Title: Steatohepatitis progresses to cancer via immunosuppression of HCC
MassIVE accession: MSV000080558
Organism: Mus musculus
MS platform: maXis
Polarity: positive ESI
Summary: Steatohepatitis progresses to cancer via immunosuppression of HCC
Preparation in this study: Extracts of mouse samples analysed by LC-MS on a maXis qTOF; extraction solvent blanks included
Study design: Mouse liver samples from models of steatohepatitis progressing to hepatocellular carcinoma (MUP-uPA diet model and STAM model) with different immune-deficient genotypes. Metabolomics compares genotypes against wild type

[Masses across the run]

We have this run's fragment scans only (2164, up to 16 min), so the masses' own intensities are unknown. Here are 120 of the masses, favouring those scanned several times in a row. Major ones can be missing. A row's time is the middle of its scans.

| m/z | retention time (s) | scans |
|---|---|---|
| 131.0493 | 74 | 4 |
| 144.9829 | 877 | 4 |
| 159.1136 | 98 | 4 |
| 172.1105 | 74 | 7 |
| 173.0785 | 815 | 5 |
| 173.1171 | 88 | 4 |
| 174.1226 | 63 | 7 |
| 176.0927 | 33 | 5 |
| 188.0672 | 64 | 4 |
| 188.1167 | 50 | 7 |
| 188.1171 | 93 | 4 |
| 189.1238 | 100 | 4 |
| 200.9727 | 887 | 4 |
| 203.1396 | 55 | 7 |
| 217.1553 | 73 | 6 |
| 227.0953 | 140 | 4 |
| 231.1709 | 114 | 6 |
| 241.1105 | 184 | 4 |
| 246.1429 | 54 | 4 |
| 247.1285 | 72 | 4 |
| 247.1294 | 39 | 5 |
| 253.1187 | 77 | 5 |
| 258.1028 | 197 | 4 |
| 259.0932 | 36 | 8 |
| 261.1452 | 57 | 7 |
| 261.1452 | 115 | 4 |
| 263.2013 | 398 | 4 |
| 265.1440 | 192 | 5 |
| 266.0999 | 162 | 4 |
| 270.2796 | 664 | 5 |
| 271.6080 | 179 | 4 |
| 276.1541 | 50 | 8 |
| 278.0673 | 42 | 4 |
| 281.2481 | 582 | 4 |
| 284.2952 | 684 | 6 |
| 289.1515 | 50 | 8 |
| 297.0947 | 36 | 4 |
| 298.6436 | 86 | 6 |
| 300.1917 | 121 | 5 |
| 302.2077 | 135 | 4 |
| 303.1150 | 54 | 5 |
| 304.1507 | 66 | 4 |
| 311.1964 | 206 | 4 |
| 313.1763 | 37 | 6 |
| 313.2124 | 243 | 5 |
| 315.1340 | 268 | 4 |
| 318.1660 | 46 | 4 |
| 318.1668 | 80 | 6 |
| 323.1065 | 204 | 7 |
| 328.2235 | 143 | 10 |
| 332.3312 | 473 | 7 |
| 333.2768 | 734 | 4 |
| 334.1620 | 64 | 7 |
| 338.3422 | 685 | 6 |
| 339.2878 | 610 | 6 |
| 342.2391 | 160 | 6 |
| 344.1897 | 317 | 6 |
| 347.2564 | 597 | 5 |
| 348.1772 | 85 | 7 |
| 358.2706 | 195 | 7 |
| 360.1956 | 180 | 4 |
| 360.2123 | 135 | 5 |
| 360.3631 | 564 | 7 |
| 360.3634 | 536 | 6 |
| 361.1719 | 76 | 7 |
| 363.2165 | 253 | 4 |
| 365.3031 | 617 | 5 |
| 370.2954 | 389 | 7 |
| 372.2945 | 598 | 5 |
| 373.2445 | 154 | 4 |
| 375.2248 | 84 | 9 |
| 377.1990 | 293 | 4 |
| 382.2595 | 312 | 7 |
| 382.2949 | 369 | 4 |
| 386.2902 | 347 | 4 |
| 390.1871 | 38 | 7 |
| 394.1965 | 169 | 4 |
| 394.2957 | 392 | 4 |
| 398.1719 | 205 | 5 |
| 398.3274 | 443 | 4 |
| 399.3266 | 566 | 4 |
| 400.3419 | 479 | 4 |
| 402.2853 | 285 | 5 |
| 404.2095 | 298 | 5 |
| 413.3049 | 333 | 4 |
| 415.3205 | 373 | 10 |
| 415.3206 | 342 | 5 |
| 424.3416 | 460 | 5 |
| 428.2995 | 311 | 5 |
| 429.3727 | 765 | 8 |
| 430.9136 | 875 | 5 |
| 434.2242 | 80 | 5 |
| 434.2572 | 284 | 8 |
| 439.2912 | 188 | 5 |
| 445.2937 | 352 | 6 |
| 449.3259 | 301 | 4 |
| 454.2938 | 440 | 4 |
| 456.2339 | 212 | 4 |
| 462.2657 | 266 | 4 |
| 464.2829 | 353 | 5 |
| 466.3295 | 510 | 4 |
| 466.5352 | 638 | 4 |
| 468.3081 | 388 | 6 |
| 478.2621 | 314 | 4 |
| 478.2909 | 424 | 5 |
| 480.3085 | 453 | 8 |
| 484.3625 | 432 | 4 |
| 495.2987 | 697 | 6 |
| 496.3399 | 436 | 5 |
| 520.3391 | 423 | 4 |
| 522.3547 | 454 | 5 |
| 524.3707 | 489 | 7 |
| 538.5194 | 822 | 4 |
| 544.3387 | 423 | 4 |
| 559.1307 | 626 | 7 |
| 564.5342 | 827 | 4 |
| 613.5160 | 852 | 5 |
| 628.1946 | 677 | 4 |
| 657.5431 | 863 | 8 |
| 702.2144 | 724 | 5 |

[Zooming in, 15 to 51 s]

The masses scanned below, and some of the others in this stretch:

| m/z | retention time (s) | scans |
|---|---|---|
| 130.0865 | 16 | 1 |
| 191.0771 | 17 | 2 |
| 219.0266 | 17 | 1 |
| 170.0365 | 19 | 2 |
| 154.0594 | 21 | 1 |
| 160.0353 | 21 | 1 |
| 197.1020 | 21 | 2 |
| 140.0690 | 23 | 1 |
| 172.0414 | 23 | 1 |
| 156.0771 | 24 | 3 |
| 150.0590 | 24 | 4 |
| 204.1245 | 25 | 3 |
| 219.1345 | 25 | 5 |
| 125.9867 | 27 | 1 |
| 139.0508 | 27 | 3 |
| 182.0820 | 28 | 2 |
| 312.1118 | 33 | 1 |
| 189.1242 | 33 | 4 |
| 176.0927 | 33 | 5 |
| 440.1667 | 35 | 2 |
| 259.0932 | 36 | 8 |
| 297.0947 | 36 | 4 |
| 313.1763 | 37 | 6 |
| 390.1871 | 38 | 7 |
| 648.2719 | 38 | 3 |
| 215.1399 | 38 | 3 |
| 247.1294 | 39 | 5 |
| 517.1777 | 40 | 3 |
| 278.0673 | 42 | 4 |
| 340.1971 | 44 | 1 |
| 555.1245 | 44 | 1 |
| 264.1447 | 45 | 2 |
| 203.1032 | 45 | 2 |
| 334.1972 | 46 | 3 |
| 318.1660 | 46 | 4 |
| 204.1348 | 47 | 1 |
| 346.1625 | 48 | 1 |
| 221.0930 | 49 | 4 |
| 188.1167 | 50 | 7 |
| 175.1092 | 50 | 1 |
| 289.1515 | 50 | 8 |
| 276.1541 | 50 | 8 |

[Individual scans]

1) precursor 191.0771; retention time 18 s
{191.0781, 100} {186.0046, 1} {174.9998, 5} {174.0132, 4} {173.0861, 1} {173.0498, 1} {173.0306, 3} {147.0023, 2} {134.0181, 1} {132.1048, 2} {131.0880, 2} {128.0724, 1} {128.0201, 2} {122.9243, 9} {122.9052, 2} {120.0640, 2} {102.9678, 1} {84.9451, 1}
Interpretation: Low-mass fragments fit 120.0640 C4H10NO3+.

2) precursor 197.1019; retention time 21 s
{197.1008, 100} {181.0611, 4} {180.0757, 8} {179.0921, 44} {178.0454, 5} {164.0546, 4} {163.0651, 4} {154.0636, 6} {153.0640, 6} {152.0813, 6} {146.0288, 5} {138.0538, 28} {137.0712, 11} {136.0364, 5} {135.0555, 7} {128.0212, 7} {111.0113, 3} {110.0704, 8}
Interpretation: Level 3: C6H14N4O2 | [M+Na]+ | Arginine or isomer | N=C(N)NCCCC(N)C(=O)O. Compound class: Organic acids and derivatives > Carboxylic acids and derivatives.
Assigned peaks:
138.0538 = C5H9NNaO2+ (CH5N3 lost)
179.0921 = C6H12N4NaO+ (H2O lost)
180.0757 = C6H11N3NaO2+ (NH3 lost)
197.1008 = C6H14N4NaO2+ (precursor)

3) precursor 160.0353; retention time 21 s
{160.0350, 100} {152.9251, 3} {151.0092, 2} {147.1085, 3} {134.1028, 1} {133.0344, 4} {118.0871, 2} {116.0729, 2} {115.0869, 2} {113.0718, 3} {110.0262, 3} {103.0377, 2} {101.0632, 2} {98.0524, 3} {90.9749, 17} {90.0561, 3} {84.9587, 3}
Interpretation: Low-mass fragments fit 103.0377 C4H7O3+.

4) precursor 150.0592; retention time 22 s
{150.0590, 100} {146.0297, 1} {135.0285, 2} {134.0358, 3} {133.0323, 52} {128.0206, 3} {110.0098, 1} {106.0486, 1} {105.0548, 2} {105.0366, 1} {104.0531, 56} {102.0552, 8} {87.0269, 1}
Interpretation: [M+H]+ of C5H11NO2S: Methionine, CSCCC(N)C(=O)O. (p = 0.91). Class: Carboxylic acids and derivatives.
Assigned peaks:
102.0552 = C4H8NO2+ (CH4S lost)
104.0531 = C4H10NS+ (CH2O2 lost)
133.0323 = C5H9O2S+ (NH3 lost)
150.0590 = C5H12NO2S+ (precursor)
Possible structures for C5H11NO2S [M+H]+ (probability):
Methionine, CSCCC(N)C(=O)O, p=91%
other, p=9%

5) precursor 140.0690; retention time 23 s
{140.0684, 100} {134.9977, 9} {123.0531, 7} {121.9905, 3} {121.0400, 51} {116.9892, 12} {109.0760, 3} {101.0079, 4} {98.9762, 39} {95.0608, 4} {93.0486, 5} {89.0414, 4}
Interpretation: Best ion formula, uncertain: C7H10NO2+. A better scan would help confirm this.

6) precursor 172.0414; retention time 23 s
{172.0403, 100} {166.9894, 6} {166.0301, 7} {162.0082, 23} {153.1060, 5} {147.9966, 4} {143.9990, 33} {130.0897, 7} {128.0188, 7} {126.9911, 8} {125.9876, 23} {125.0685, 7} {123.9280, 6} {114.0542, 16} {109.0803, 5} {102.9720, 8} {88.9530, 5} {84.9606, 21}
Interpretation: Appears at about the same time as scan 4, and together they fit one molecule, C5H11NO2S, as [M+H]+ there and [M+Na]+ here. That would make the ion C5H11NNaO2S+.

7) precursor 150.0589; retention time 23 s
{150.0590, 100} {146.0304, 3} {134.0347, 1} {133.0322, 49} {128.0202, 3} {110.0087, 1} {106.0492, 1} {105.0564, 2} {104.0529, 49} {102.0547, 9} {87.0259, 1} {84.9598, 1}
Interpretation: [M+H]+ of C5H11NO2S: Methionine, CSCCC(N)C(=O)O. (p = 0.91). Class: Carboxylic acids and derivatives.
Assigned peaks:
102.0547 = C4H8NO2+ (CH4S lost)
104.0529 = C4H10NS+ (CH2O2 lost)
133.0322 = C5H9O2S+ (NH3 lost)
150.0590 = C5H12NO2S+ (precursor)
Possible structures for C5H11NO2S [M+H]+ (probability):
Methionine, CSCCC(N)C(=O)O, p=91%
other, p=9%

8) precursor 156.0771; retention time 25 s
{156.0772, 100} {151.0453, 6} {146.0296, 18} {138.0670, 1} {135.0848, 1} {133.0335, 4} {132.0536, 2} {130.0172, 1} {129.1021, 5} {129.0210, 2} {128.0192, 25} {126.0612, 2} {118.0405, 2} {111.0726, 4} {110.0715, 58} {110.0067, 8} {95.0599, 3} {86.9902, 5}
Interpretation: [M+H]+ of C6H9N3O2, probably histidine, NC(Cc1c[nH]cn1)C(=O)O. (p = 0.72). Class: Carboxylic acids and derivatives.
Assigned peaks:
95.0599 = C5H7N2+ (CH3NO2 lost)
110.0715 = C5H8N3+ histidine immonium
156.0772 = C6H10N3O2+ (precursor)
Possible structures for C6H9N3O2 [M+H]+ (probability):
histidine, NC(Cc1c[nH]cn1)C(=O)O, p=72%
NC(Cc1cn2n1C2)C(=O)O, p=4%
2-amino-3-(2H-imidazol-2-yl)propanoic acid, NC(CC1N=CC=N1)C(=O)O, p=3%
other, p=21%

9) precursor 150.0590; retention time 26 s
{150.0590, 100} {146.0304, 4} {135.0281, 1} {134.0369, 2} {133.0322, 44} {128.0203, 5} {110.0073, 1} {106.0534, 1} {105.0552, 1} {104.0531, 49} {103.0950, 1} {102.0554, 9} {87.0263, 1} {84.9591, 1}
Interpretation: [M+H]+ of C5H11NO2S: Methionine, CSCCC(N)C(=O)O. (p = 0.91). Class: Carboxylic acids and derivatives.
Assigned peaks:
102.0554 = C4H8NO2+ (CH4S lost)
104.0531 = C4H10NS+ (CH2O2 lost)
133.0322 = C5H9O2S+ (NH3 lost)
150.0590 = C5H12NO2S+ (precursor)
Possible structures for C5H11NO2S [M+H]+ (probability):
Methionine, CSCCC(N)C(=O)O, p=91%
other, p=9%

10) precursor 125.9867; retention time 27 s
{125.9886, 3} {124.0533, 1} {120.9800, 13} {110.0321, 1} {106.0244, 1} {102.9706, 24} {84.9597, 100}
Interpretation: Probably not a sample metabolite as such: calcium adduct ion, CaC3H4NO2+. (p = 0.65)

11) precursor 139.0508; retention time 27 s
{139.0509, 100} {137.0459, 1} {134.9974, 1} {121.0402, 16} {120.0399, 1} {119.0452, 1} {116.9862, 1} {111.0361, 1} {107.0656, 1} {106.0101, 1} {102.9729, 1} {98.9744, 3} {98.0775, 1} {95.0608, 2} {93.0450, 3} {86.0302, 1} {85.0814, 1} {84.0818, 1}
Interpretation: Ion C6H7N2O2+, likely [M+H]+ of C6H6N2O2; structure open. A better scan would help confirm this. (p = 0.92).
Assigned peaks:
93.0450 = C5H5N2+ (CH2O2 lost)
95.0608 = C5H7N2+ (CO2 lost)
121.0402 = C6H5N2O+ (H2O lost)
139.0509 = C6H7N2O2+ (precursor)
Possible structures for C6H6N2O2 [M+H]+ (probability):
Urocanic acid, O=C(O)C=Cc1cnc[nH]1, p=33%
2-aminonicotinic acid, Nc1ncccc1C(=O)O, p=6%
1H-diazepine-5-carboxylic acid, O=C(O)C1=CC=NNC=C1, p=4%
4-aminonicotinic acid, Nc1ccncc1C(=O)O, p=3%
other, p=54%

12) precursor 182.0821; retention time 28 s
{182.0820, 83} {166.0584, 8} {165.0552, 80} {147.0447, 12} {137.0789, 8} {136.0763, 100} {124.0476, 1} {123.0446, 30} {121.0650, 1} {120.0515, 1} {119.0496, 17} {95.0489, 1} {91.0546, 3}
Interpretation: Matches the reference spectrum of Tyrosine. Formula C9H11NO3, ion [M+H]+, structure NC(Cc1ccc(O)cc1)C(=O)O. (Organic acids and derivatives / Carboxylic acids and derivatives).
Assigned peaks:
91.0546 = C7H7+ (C2H5NO3 lost)
95.0489 = C6H7O+ (C3H5NO2 lost)
119.0496 = C8H7O+ (CH5NO2 lost)
121.0650 = C8H9O+ (CH3NO2 lost)
123.0446 = C7H7O2+ (C2H5NO lost)
136.0763 = C8H10NO+ (CH2O2 lost)
147.0447 = C9H7O2+ (H2O + NH3 lost)
165.0552 = C9H9O3+ (NH3 lost)
182.0820 = C9H12NO3+ (precursor)

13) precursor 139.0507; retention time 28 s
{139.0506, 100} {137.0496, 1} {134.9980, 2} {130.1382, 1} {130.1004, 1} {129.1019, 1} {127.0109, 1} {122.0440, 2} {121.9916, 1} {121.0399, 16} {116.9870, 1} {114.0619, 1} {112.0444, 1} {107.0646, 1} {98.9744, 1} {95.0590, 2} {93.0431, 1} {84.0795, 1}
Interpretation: Ion C6H7N2O2+, likely [M+H]+ of C6H6N2O2; structure open. A better scan would help confirm this. (p = 0.92).
Assigned peaks:
95.0590 = C5H7N2+ (CO2 lost)
121.0399 = C6H5N2O+ (H2O lost)
139.0506 = C6H7N2O2+ (precursor)
Possible structures for C6H6N2O2 [M+H]+ (probability):
Urocanic acid, O=C(O)C=Cc1cnc[nH]1, p=33%
2-aminonicotinic acid, Nc1ncccc1C(=O)O, p=6%
1H-diazepine-5-carboxylic acid, O=C(O)C1=CC=NNC=C1, p=4%
4-aminonicotinic acid, Nc1ccncc1C(=O)O, p=3%
other, p=54%

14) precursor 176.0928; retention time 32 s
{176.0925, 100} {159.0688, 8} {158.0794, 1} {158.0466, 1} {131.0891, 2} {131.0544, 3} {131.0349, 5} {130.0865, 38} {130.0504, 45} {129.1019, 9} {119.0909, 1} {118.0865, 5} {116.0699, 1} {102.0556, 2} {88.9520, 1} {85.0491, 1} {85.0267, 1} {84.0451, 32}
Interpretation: [M+H]+ of C7H13NO4, probably Poly(gamma-ethyl L-glutamate), CCOC(=O)CCC(N)C(=O)O. (p = 0.74). Class: Carboxylic acids and derivatives.
Assigned peaks:
84.0451 = C4H6NO+ (C3H8O3 lost)
102.0556 = C4H8NO2+ from *CCC(N)C(=O)O
118.0865 = C5H12NO2+ (C2H2O2 lost)
130.0504 = C5H8NO3+ (C2H6O lost)
130.0865 = C6H12NO2+ (CH2O2 lost)
131.0349 = C5H7O4+ (C2H7N lost)
176.0925 = C7H14NO4+ (precursor)
Possible structures for C7H13NO4 [M+H]+ (probability):
Poly(gamma-ethyl L-glutamate), CCOC(=O)CCC(N)C(=O)O, p=74%
other, p=26%

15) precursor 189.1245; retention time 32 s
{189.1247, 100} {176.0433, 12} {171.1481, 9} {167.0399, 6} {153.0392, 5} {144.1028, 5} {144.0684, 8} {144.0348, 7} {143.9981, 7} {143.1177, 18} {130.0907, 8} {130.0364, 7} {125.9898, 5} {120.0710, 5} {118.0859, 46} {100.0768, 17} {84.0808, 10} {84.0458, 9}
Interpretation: Ion C8H17N2O3+, likely [M+H]+ of C8H16N2O3; structure open. (p = 0.87). Class: Carboxylic acids and derivatives.
Assigned peaks:
84.0458 = C4H6NO+ (C4H11NO2 lost)
84.0808 = C5H10N+ (C3H7NO3 lost)
100.0768 = C5H10NO+ (C3H7NO2 lost)
118.0859 = C5H12NO2+ (C3H5NO lost)
143.1177 = C7H15N2O+ (CH2O2 lost)
144.1028 = C7H14NO2+ (CH3NO lost)
189.1247 = C8H17N2O3+ (precursor)

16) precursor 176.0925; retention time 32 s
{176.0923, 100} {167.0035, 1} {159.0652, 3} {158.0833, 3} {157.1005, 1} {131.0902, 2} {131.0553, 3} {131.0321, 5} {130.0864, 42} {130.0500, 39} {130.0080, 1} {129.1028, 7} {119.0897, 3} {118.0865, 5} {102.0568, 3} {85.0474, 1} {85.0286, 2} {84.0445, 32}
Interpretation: [M+H]+ of C7H13NO4, probably Poly(gamma-ethyl L-glutamate), CCOC(=O)CCC(N)C(=O)O. (p = 0.75). Class: Carboxylic acids and derivatives.
Assigned peaks:
84.0445 = C4H6NO+ (C3H8O3 lost)
85.0286 = C4H5O2+ (C3H9NO2 lost)
102.0568 = C4H8NO2+ from *CCC(N)C(=O)O
118.0865 = C5H12NO2+ (C2H2O2 lost)
130.0500 = C5H8NO3+ (C2H6O lost)
130.0864 = C6H12NO2+ (CH2O2 lost)
159.0652 = C7H11O4+ (NH3 lost)
176.0923 = C7H14NO4+ (precursor)
Possible structures for C7H13NO4 [M+H]+ (probability):
Poly(gamma-ethyl L-glutamate), CCOC(=O)CCC(N)C(=O)O, p=75%
other, p=25%

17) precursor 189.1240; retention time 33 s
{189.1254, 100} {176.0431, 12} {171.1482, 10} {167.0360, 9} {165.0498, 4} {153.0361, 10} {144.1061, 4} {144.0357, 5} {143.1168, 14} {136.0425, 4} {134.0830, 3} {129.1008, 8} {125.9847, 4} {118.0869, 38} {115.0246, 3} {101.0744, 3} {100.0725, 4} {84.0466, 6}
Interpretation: Ion C8H17N2O3+, likely [M+H]+ of C8H16N2O3; structure open.

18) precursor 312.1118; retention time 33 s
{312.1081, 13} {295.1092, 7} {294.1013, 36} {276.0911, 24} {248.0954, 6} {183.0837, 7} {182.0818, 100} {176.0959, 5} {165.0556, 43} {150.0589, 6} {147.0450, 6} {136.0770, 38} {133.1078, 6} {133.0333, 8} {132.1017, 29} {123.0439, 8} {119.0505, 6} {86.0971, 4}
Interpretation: Ion C11H22NO7S+, likely [M+H]+ of C11H21NO7S; structure open. (p = 0.75).
Assigned peaks:
86.0971 = C5H12N+
119.0505 = C8H7O+
123.0439 = C7H7O2+
132.1017 = C6H14NO2+ (C5H8O5S lost)
133.0333 = C5H9O2S+ (C6H13NO5 lost)
136.0770 = C8H10NO+
147.0450 = C9H7O2+
150.0589 = C5H12NO2S+ (C6H10O5 lost)
165.0556 = C9H9O3+
182.0818 = C9H12NO3+
248.0954 = C10H18NO4S+ (CH2O2 + H2O lost)
276.0911 = C11H18NO5S+ (2 H2O lost)
294.1013 = C11H20NO6S+ (H2O lost)

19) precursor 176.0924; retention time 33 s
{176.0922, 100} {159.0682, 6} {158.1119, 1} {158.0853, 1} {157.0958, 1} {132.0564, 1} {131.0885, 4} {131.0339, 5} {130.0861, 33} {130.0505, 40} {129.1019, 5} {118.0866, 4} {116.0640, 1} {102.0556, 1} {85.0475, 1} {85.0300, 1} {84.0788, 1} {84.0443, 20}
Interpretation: [M+H]+ of C7H13NO4, probably Poly(gamma-ethyl L-glutamate), CCOC(=O)CCC(N)C(=O)O. (p = 0.75).
Assigned peaks:
84.0443 = C4H6NO+ (C3H8O3 lost)
118.0866 = C5H12NO2+ (C2H2O2 lost)
130.0505 = C5H8NO3+ (C2H6O lost)
130.0861 = C6H12NO2+ (CH2O2 lost)
131.0339 = C5H7O4+ (C2H7N lost)
176.0922 = C7H14NO4+ (precursor)
Possible structures for C7H13NO4 [M+H]+ (probability):
Poly(gamma-ethyl L-glutamate), CCOC(=O)CCC(N)C(=O)O, p=75%
other, p=25%

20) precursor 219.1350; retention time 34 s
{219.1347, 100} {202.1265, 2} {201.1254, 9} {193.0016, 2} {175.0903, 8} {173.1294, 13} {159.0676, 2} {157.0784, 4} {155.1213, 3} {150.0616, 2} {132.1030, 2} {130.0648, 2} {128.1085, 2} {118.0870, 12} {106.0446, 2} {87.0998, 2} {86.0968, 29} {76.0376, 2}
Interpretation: Ion C9H19N2O4+, likely [M+H]+ of C9H18N2O4; structure open. (p = 0.83). Class: Carboxylic acids and derivatives.
Assigned peaks:
86.0968 = C5H12N+ (C4H7NO4 lost)
118.0870 = C5H12NO2+ (C4H7NO2 lost)
128.1085 = C7H14NO+ (C2H5NO3 lost)
130.0648 = C9H8N+
132.1030 = C6H14NO2+ (C3H5NO2 lost)
173.1294 = C8H17N2O2+ (CH2O2 lost)
201.1254 = C9H17N2O3+ (H2O lost)
219.1347 = C9H19N2O4+ (precursor)
Possible structures for C9H18N2O4 [M+H]+ (probability):
Serylleucine, CC(C)CC(NC(=O)C(N)CO)C(=O)O, p=14%
CC(C)CC(NC(=O)C(O)CN)C(=O)O, p=6%
other, p=80%

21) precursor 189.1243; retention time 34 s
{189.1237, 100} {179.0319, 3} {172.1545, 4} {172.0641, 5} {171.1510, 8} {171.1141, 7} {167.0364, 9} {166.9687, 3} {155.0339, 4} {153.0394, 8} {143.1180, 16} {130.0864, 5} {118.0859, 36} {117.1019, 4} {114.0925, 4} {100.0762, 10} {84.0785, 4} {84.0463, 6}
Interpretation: Ion C8H17N2O3+, likely [M+H]+ of C8H16N2O3; structure open. (p = 0.83). Class: Carboxylic acids and derivatives.
Assigned peaks:
100.0762 = C5H10NO+ (C3H7NO2 lost)
114.0925 = C6H12NO+ (C2H5NO2 lost)
117.1019 = C5H13N2O+ (C3H4O2 lost)
118.0859 = C5H12NO2+ (C3H5NO lost)
130.0864 = C6H12NO2+ (C2H5NO lost)
143.1180 = C7H15N2O+ (CH2O2 lost)
171.1141 = C8H15N2O2+ (H2O lost)
189.1237 = C8H17N2O3+ (precursor)

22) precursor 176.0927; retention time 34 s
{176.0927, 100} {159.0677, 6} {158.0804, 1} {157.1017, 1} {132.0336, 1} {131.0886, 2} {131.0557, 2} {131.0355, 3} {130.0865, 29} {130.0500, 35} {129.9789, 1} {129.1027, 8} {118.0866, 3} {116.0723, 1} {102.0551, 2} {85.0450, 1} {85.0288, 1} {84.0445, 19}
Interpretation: [M+H]+ of C7H13NO4, probably Poly(gamma-ethyl L-glutamate), CCOC(=O)CCC(N)C(=O)O. (p = 0.75). Class: Carboxylic acids and derivatives.
Assigned peaks:
84.0445 = C4H6NO+ (C3H8O3 lost)
102.0551 = C4H8NO2+ from *CCC(N)C(=O)O
118.0866 = C5H12NO2+ (C2H2O2 lost)
130.0500 = C5H8NO3+ (C2H6O lost)
130.0865 = C6H12NO2+ (CH2O2 lost)
131.0355 = C5H7O4+ (C2H7N lost)
176.0927 = C7H14NO4+ (precursor)
Possible structures for C7H13NO4 [M+H]+ (probability):
Poly(gamma-ethyl L-glutamate), CCOC(=O)CCC(N)C(=O)O, p=75%
other, p=25%

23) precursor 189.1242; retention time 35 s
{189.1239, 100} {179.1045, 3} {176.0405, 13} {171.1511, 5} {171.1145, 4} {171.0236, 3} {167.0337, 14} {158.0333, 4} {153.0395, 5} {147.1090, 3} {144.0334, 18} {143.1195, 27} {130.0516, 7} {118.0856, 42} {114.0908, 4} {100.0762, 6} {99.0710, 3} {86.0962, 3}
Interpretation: Ion C8H17N2O3+, likely [M+H]+ of C8H16N2O3; structure open. (p = 0.90). Class: Carboxylic acids and derivatives.
Assigned peaks:
86.0962 = C5H12N+ (C3H5NO3 lost)
100.0762 = C5H10NO+ (C3H7NO2 lost)
114.0908 = C6H12NO+ (C2H5NO2 lost)
118.0856 = C5H12NO2+ (C3H5NO lost)
130.0516 = C5H8NO3+ (C3H9N lost)
143.1195 = C7H15N2O+ (CH2O2 lost)
171.1145 = C8H15N2O2+ (H2O lost)
189.1239 = C8H17N2O3+ (precursor)

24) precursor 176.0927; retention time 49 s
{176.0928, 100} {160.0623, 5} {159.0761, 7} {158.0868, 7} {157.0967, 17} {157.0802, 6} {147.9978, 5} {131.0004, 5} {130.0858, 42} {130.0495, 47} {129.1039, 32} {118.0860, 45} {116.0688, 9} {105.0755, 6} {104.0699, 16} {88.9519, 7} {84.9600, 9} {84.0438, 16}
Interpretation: Tentatively Poly(gamma-ethyl L-glutamate), CCOC(=O)CCC(N)C(=O)O (C7H13NO4, [M+H]+). (p = 0.55). Class: Carboxylic acids and derivatives.
Assigned peaks:
84.0438 = C4H6NO+ (C3H8O3 lost)
104.0699 = C4H10NO2+ (C3H4O2 lost)
118.0860 = C5H12NO2+ (C2H2O2 lost)
130.0495 = C5H8NO3+ (C2H6O lost)
130.0858 = C6H12NO2+ (CH2O2 lost)
160.0623 = C6H10NO4+ (CH4 lost)
176.0928 = C7H14NO4+ (precursor)
Possible structures for C7H13NO4 [M+H]+ (probability):
Poly(gamma-ethyl L-glutamate), CCOC(=O)CCC(N)C(=O)O, p=55%
2-(ethylamino)pentanedioic acid, CCNC(CCC(=O)O)C(=O)O, p=4%
4-amino-5-ethoxy-5-oxopentanoic acid, CCOC(=O)C(N)CCC(=O)O, p=3%
other, p=38%

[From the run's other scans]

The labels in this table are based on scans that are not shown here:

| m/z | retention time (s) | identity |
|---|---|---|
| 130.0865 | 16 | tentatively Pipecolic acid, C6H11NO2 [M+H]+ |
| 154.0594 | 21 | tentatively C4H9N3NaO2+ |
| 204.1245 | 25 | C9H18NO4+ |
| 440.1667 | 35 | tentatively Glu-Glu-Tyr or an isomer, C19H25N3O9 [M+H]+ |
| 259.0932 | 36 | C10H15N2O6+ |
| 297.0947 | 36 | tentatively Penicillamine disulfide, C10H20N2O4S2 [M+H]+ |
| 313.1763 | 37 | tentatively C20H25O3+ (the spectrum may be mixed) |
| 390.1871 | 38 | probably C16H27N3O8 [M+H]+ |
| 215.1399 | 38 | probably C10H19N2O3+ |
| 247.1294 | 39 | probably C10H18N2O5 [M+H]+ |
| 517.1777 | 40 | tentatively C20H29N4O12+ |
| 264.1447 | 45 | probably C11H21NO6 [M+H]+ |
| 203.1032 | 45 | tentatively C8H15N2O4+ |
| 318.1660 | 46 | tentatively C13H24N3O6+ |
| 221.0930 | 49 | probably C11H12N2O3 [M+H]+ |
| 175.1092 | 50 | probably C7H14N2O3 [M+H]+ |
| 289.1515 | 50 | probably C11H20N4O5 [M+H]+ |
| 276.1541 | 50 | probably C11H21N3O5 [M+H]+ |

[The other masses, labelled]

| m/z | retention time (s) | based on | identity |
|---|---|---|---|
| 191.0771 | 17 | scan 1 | unassigned |
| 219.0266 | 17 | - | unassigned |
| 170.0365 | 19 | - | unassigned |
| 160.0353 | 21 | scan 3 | unassigned |
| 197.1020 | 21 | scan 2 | tentatively Arginine or an isomer, C6H14N4O2 [M+Na]+ |
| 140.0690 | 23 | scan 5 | tentatively C7H10NO2+ |
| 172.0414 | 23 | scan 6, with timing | probably [M+Na]+ of the molecule that gives 150.0590 (Methionine) |
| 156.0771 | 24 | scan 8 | likely histidine, C6H9N3O2 [M+H]+ |
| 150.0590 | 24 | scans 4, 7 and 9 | Methionine, C5H11NO2S [M+H]+ |
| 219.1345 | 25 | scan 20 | probably C9H18N2O4 [M+H]+ |
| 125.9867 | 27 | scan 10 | probably a calcium adduct ion |
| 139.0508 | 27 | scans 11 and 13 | probably C6H6N2O2 [M+H]+ |
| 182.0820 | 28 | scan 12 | putatively Tyrosine, C9H11NO3 [M+H]+ |
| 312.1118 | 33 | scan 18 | probably C11H21NO7S [M+H]+ |
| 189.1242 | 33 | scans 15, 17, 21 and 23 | probably C8H16N2O3 [M+H]+ |
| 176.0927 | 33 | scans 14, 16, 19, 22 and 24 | likely Poly(gamma-ethyl L-glutamate), C7H13NO4 [M+H]+ |
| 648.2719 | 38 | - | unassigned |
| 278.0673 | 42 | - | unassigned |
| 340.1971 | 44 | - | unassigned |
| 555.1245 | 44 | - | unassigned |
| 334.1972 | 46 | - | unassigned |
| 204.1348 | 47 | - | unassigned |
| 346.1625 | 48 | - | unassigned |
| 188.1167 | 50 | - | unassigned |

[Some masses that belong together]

- At 24 s, 2 masses probably come from one molecule, Methionine (C5H11NO2S): 150.0590 [M+H]+ and 172.0414 [M+Na]+.